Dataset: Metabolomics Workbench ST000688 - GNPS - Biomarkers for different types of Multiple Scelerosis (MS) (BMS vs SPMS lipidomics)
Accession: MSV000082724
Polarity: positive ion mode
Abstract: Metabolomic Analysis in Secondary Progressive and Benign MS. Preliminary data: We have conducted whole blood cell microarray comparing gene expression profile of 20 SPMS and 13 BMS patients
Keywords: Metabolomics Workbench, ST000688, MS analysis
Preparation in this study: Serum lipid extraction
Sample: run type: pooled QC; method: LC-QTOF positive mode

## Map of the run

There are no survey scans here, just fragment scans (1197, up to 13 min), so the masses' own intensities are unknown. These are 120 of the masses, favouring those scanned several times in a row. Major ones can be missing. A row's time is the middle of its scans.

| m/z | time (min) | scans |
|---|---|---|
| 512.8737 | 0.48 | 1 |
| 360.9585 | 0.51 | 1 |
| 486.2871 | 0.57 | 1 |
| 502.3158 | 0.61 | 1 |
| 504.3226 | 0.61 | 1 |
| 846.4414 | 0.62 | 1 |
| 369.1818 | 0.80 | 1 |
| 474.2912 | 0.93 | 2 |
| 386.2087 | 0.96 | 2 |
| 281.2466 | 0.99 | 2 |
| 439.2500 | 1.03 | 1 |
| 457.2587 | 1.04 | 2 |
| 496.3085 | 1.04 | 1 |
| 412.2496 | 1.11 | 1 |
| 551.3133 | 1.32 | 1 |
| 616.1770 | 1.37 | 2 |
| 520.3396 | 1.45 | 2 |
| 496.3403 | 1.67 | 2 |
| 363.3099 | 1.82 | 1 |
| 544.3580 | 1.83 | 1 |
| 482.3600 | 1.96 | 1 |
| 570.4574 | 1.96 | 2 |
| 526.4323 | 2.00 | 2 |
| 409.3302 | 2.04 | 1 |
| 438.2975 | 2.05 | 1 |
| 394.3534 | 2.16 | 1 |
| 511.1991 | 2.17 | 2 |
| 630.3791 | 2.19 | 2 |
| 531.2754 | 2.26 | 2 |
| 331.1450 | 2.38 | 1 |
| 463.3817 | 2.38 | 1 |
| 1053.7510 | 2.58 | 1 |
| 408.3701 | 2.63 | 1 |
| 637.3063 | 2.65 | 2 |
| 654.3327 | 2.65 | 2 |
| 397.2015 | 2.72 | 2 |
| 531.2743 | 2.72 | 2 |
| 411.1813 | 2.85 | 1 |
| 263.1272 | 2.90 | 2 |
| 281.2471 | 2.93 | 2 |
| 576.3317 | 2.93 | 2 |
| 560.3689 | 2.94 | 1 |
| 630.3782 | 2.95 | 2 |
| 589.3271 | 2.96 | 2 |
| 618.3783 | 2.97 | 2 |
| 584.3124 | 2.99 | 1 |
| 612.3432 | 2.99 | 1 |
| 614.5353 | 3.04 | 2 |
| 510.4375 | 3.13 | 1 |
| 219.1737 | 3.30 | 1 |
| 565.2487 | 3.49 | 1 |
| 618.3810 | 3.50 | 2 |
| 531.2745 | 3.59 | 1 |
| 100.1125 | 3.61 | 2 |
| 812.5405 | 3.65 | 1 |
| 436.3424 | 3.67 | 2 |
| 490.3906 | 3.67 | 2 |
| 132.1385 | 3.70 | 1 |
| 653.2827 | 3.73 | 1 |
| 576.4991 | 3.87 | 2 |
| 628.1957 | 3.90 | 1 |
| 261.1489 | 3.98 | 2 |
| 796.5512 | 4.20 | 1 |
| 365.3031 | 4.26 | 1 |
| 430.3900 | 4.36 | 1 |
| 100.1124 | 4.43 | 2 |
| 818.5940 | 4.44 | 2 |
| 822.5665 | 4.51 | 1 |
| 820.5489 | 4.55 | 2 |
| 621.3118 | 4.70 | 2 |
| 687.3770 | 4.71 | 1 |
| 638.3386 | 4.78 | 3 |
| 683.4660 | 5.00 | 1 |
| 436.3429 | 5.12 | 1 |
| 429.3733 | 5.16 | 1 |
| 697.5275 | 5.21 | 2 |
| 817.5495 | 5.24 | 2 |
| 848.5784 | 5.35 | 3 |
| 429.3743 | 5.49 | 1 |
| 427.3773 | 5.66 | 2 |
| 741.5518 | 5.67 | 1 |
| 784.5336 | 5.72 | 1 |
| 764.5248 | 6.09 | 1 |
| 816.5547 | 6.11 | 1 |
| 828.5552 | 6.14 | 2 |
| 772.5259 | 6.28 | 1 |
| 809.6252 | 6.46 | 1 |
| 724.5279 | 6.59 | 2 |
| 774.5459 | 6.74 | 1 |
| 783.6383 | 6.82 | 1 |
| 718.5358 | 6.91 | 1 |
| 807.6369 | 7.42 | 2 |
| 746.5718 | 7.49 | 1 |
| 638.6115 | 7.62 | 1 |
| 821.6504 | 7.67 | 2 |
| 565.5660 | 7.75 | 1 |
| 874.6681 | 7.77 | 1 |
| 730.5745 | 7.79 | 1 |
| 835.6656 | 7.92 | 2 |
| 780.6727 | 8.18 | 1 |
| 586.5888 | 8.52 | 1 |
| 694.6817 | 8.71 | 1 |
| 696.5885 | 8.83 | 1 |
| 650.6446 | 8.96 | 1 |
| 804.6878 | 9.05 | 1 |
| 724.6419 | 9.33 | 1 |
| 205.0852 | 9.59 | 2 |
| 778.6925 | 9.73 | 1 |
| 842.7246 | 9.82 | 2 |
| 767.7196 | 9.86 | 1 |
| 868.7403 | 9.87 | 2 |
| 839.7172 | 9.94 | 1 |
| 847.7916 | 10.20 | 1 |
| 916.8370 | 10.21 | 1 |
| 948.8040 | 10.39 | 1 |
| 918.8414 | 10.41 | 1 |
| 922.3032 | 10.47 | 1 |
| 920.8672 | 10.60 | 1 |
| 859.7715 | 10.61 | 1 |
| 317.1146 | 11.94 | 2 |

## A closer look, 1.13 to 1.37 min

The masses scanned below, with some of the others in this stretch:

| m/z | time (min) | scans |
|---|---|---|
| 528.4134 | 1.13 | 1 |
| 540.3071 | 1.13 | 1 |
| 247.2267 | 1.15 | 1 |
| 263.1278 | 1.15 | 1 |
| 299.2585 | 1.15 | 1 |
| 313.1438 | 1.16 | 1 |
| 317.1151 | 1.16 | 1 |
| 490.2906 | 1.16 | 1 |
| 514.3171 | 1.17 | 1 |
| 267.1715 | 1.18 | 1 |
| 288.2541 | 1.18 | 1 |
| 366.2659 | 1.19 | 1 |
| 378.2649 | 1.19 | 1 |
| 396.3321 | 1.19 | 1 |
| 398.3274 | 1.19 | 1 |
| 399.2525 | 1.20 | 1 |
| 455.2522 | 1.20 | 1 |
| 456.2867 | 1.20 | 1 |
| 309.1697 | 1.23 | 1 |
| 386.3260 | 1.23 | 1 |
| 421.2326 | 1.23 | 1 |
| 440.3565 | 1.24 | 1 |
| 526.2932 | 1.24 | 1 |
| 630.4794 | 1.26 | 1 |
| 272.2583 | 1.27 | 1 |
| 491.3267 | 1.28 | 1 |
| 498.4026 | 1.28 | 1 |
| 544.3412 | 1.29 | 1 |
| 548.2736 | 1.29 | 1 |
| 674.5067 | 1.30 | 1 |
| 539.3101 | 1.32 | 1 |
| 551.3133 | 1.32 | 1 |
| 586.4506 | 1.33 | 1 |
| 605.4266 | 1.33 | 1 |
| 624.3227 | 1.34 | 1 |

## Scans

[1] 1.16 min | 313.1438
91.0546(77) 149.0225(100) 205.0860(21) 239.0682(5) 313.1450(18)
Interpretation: The ion is C19H21O4+. Class: Benzene and substituted derivatives.
Assigned peaks: 313.1450 = precursor; 205.0860 = C12H13O3+ loss of C7H8O; 149.0225 = C8H5O3+ loss of C11H16O; 91.0546 = C7H7+

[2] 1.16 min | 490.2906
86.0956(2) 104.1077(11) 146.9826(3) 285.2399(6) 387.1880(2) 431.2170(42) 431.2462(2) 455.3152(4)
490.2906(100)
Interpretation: [M+Na]+ of LPC 14:0, C22H46NO7P; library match, given at the level the spectrum supports. Belongs to lysophosphatidylcholine.
Assigned peaks: 490.2906 = precursor; 431.2170 = C19H37NaO7P+ loss of C3H9N; 387.1880 = C17H33NaO6P+ loss of C5H13NO; 146.9826 = C2H5NaO4P+; 104.1077 = C5H14NO+; 86.0956 = C5H12N+

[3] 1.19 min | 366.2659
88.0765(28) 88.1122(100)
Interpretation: Best ion formula, uncertain: C21H36NO4+.
Assigned peaks: 88.1122 = C5H14N+; 88.0765 = C4H10NO+

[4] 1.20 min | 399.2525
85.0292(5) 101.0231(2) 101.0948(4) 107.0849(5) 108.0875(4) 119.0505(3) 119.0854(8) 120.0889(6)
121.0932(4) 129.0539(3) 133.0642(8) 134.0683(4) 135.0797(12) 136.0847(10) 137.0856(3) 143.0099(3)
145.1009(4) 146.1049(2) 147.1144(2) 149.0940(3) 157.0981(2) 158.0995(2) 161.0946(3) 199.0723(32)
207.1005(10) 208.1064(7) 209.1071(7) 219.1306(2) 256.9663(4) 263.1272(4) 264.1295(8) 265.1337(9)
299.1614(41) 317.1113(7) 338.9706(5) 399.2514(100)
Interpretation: [M+H]+ of C18H39O7P; a weak lead is Tri(butoxyethyl)phosphate, CCCCOCCOP(=O)(OCCOCCCC)OCCOCCCC or something close to it. Class: Organic phosphoric acids and derivatives.
Assigned peaks: 399.2514 = precursor; 299.1614 = C12H28O6P+ loss of C6H12O; 207.1005 = C12H15O3+; 199.0723 = C6H16O5P+; 145.1009 = C11H13+; 143.0099 = C2H8O5P+; 135.0797 = C9H11O+; 133.0642 = C9H9O+; 129.0539 = C6H9O3+; 119.0854 = C9H11+; 107.0849 = C8H11+; 101.0948 = C6H13O+; 101.0231 = C4H5O3+; 85.0292 = C4H5O2+
Structure candidates for C18H39O7P [M+H]+, most likely first: Tri(butoxyethyl)phosphate, CCCCOCCOP(=O)(OCCOCCCC)OCCOCCCC 70%; tris[1-(2-methylpropoxy)ethyl] phosphate, CC(C)COC(C)OP(=O)(OC(C)OCC(C)C)OC(C)OCC(C)C 4%; not listed 26%

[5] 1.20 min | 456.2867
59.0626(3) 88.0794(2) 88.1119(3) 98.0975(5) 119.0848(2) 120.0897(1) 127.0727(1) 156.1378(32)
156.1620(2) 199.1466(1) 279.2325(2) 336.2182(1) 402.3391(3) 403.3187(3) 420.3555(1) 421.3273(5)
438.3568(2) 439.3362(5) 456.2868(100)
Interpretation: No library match. No confident formula. Fragments with one fitting formula: 98.0975 C6H12N+, 88.1119 C5H14N+.

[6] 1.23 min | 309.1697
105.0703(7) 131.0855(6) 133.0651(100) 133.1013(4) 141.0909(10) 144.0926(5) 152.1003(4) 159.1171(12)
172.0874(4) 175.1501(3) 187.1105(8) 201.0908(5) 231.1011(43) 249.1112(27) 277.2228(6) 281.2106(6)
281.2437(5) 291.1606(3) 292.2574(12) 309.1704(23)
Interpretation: C17H25O5+; most likely C17H24O5 as [M+H]+. No structure assigned.
Assigned peaks: 309.1704 = precursor; 249.1112 = C14H17O4+ loss of C3H8O; 231.1011 = C14H15O3+; 187.1105 = C13H15O+ loss of C4H10O4; 159.1171 = C12H15+ loss of C5H10O5; 141.0909 = C8H13O2+ loss of C9H12O3; 133.1013 = C10H13+ loss of C7H12O5; 133.0651 = C9H9O+ loss of C8H16O4; 131.0855 = C10H11+ loss of C7H14O5; 105.0703 = C8H9+

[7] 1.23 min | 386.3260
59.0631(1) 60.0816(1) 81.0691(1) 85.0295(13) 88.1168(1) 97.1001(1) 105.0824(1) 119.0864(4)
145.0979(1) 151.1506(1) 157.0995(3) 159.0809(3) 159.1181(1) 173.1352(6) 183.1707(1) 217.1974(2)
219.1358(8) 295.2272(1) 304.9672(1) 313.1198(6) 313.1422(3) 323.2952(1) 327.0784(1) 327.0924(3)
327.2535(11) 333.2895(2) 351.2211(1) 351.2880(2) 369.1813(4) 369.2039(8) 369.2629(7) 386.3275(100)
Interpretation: acylcarnitine; CAR 15:0; C22H43NO4; [M+H]+.
Assigned peaks: 386.3275 = precursor; 351.2880 = C22H39O3+ loss of H2O + NH3; 327.2535 = C19H35O4+ loss of C3H9N; 323.2952 = C21H39O2+ loss of CH5NO2; 159.0809 = C11H11O+; 119.0864 = C9H11+; 97.1001 = C7H13+; 85.0295 = C4H5O2+; 81.0691 = C6H9+; 60.0816 = C3H10N+

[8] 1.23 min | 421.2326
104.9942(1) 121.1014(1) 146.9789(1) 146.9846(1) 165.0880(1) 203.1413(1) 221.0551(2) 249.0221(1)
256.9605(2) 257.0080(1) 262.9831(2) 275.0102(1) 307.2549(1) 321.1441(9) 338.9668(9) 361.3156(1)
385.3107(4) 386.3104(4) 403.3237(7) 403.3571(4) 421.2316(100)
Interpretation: Elutes with scan 4, and together they fit one molecule, C18H39O7P, as [M+H]+ there and [M+Na]+ here. [M+Na]+ of C18H39O7P; probably Tri(butoxyethyl)phosphate, CCCCOCCOP(=O)(OCCOCCCC)OCCOCCCC or a near isomer.

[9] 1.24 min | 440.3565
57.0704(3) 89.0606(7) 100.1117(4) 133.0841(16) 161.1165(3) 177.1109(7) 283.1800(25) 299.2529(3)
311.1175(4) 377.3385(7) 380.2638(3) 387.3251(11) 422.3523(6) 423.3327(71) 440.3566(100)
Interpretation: Best ion formula, uncertain: C22H50NO7+. This scan alone may not settle the call.
Assigned peaks: 440.3566 = precursor; 423.3327 = C22H47O7+ loss of NH3; 177.1109 = C8H17O4+; 161.1165 = C8H17O3+; 89.0606 = C4H9O2+; 57.0704 = C4H9+
Structure candidates for C22H46O7 [M+NH4]+, most likely first: CCCCCCCCCCOCCOCCOCCOCCOCCOCCO 38%; CC(C)CCCCCCCOCCOCCOCCOCCOCCOCCO 3%; not listed 59%

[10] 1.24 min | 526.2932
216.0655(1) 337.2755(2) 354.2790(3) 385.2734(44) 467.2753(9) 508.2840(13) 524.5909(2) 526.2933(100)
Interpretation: Lipid: LPE 22:6 (C27H44NO7P, [M+H]+).
Assigned peaks: 526.2933 = precursor; 508.2840 = C27H43NO6P+ loss of H2O; 385.2734 = C25H37O3+ loss of C2H8NO4P

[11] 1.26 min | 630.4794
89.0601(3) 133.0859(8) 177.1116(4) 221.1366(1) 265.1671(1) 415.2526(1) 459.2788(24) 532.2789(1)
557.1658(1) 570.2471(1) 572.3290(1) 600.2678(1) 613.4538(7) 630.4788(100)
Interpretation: C31H68NO11+; most likely C31H64O11 as [M+NH4]+. No structure assigned. Class: Organooxygen compounds.
Assigned peaks: 630.4788 = precursor; 613.4538 = C31H65O11+ loss of NH3; 459.2788 = C20H43O11+ loss of C11H25N; 415.2526 = C18H39O10+; 221.1366 = C10H21O5+; 177.1116 = C8H17O4+; 133.0859 = C6H13O3+; 89.0601 = C4H9O2+
Structure candidates for C31H64O11 [M+NH4]+, most likely first: CCCCCCCCCCCOCCOCCOCCOCCOCCOCCOCCOCCOCCOCCO 22%; CCCCCC(CCCCC)OCCOCCOCCOCCOCCOCCOCCOCCOCCOCCO 10%; CCCCCCCCCC(C)OCCOCCOCCOCCOCCOCCOCCOCCOCCOCCO (in silico) 6%; not listed 62%

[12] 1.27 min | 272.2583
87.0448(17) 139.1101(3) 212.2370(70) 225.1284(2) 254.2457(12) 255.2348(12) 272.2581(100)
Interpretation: C16H34NO2+; most likely C16H33NO2 as [M+H]+. No structure assigned.
Assigned peaks: 272.2581 = precursor; 254.2457 = C16H32NO+ loss of H2O; 212.2370 = C14H30N+ loss of C2H4O2; 87.0448 = C4H7O2+ loss of C12H27N
Structure candidates for C16H33NO2 [M+H]+, most likely first: CCCCCCCCCCCCNCCOC(C)=O (in silico) 13%; not listed 87%

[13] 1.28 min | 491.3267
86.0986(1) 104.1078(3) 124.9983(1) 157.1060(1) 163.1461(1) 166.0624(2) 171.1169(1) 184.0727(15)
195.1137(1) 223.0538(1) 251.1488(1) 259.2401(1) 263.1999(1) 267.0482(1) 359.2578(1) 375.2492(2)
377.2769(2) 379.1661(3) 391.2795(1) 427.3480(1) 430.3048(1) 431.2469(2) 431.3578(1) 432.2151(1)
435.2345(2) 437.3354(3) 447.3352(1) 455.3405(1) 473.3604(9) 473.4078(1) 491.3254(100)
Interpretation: A weak lead: SM 19:2;O2, C24H47N2O6P, [M+H]+.

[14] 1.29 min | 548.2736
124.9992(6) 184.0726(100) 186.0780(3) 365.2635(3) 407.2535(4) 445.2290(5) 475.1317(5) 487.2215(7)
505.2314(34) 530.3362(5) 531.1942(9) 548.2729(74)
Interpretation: Elutes with scan 10, and the two masses fit one molecule, C27H44NO7P, as [M+H]+ there and [M+Na]+ here. So this ion is probably C27H44NNaO7P+.
Assigned peaks: 548.2729 = precursor; 505.2314 = C25H39NaO7P+ loss of C2H5N; 487.2215 = C25H37NaO6P+ loss of C2H7NO; 445.2290 = C20H39NaO7P+ loss of C7H5N

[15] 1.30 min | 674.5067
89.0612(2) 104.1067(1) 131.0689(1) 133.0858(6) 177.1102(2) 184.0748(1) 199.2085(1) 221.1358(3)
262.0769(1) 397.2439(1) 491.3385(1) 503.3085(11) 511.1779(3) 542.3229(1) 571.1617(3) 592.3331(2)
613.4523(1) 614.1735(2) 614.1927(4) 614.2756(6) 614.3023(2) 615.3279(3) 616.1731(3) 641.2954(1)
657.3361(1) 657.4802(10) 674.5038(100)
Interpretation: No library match. No confident formula. Losses from the precursor: NH3 to 657.4802. Fragments with one fitting formula: 104.1067 C5H14NO+.

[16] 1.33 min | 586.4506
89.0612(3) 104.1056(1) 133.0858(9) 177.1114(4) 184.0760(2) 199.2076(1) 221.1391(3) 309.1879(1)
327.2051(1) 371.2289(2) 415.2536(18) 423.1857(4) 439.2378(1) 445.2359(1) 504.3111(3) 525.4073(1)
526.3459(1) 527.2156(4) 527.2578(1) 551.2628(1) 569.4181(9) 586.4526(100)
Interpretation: Best ion formula, uncertain: C29H64NO10+. This scan alone may not settle the call.
Assigned peaks: 586.4526 = precursor; 415.2536 = C18H39O10+ loss of C11H25N; 371.2289 = C16H35O9+; 221.1391 = C10H21O5+; 184.0760 = C12H10NO+; 177.1114 = C8H17O4+; 133.0858 = C6H13O3+
Structure candidates for C29H60O10 [M+NH4]+, most likely first: CCCCCCCCCCCOCCOCCOCCOCCOCCOCCOCCOCCOCCO 9%; CCCCCCCCCC(C)OCCOCCOCCOCCOCCOCCOCCOCCOCCO (in silico) 4%; not listed 87%

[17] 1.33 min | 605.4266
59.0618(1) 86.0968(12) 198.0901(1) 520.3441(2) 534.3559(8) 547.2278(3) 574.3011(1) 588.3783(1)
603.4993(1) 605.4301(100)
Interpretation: Best ion formula, uncertain: C31H62N2O7P+.
Assigned peaks: 605.4301 = precursor; 534.3559 = C27H53NO7P+ loss of C4H9N; 86.0968 = C5H12N+

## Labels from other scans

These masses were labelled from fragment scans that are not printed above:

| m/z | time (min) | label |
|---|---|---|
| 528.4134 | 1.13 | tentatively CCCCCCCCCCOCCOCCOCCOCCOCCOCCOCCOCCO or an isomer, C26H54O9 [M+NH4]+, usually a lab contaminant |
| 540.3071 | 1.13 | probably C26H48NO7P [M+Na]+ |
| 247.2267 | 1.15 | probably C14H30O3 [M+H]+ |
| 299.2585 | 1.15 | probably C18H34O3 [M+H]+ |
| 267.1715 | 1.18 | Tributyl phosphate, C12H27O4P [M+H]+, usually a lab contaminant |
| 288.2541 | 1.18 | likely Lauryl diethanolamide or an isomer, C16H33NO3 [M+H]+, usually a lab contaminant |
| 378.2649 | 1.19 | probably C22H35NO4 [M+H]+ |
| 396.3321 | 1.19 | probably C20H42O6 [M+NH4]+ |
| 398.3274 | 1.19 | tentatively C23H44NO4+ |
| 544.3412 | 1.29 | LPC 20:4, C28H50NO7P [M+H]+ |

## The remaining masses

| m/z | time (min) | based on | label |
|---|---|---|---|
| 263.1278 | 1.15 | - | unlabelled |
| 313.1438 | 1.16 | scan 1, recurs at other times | C19H21O4+ (perhaps background, or a peak's tail) |
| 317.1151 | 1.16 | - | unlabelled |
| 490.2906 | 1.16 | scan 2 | putatively LPC 14:0, C22H46NO7P [M+Na]+ |
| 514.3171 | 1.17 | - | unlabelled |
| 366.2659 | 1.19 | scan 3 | tentatively C21H36NO4+ |
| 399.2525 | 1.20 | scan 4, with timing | probably [M+H]+ of the molecule that gives 421.2326 (likely Tri(butoxyethyl)phosphate or an isomer), usually a lab contaminant |
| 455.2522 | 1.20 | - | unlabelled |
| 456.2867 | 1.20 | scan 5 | unlabelled |
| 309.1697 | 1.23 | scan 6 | probably C17H24O5 [M+H]+ |
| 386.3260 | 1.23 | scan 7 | CAR 15:0, C22H43NO4 [M+H]+ |
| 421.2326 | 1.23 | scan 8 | likely Tri(butoxyethyl)phosphate or an isomer, C18H39O7P [M+Na]+, usually a lab contaminant |
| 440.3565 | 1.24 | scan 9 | tentatively C22H50NO7+ |
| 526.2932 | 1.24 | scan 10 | LPE 22:6, C27H44NO7P [M+H]+ |
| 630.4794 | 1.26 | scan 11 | probably C31H64O11 [M+NH4]+ |
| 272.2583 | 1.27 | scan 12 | probably C16H33NO2 [M+H]+ |
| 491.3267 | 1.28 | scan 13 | tentatively SM 19:2;O2, C24H47N2O6P [M+H]+ |
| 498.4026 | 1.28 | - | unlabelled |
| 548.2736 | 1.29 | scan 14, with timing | probably [M+Na]+ of the molecule that gives 526.2932 (LPE 22:6) |
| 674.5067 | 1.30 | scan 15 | unlabelled |
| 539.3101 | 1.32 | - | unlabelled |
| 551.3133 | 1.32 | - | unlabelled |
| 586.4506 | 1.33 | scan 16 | tentatively C29H64NO10+ |
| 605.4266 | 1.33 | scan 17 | tentatively C31H62N2O7P+ |
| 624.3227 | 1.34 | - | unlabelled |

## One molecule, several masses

- At 1.23 min, 2 masses probably come from one molecule, likely Tri(butoxyethyl)phosphate or an isomer (C18H39O7P), usually a lab contaminant: 421.2326 [M+Na]+ and 399.2525 [M+H]+.
- At 1.24 min, 2 masses probably come from one molecule, LPE 22:6 (C27H44NO7P): 526.2932 [M+H]+ and 548.2736 [M+Na]+.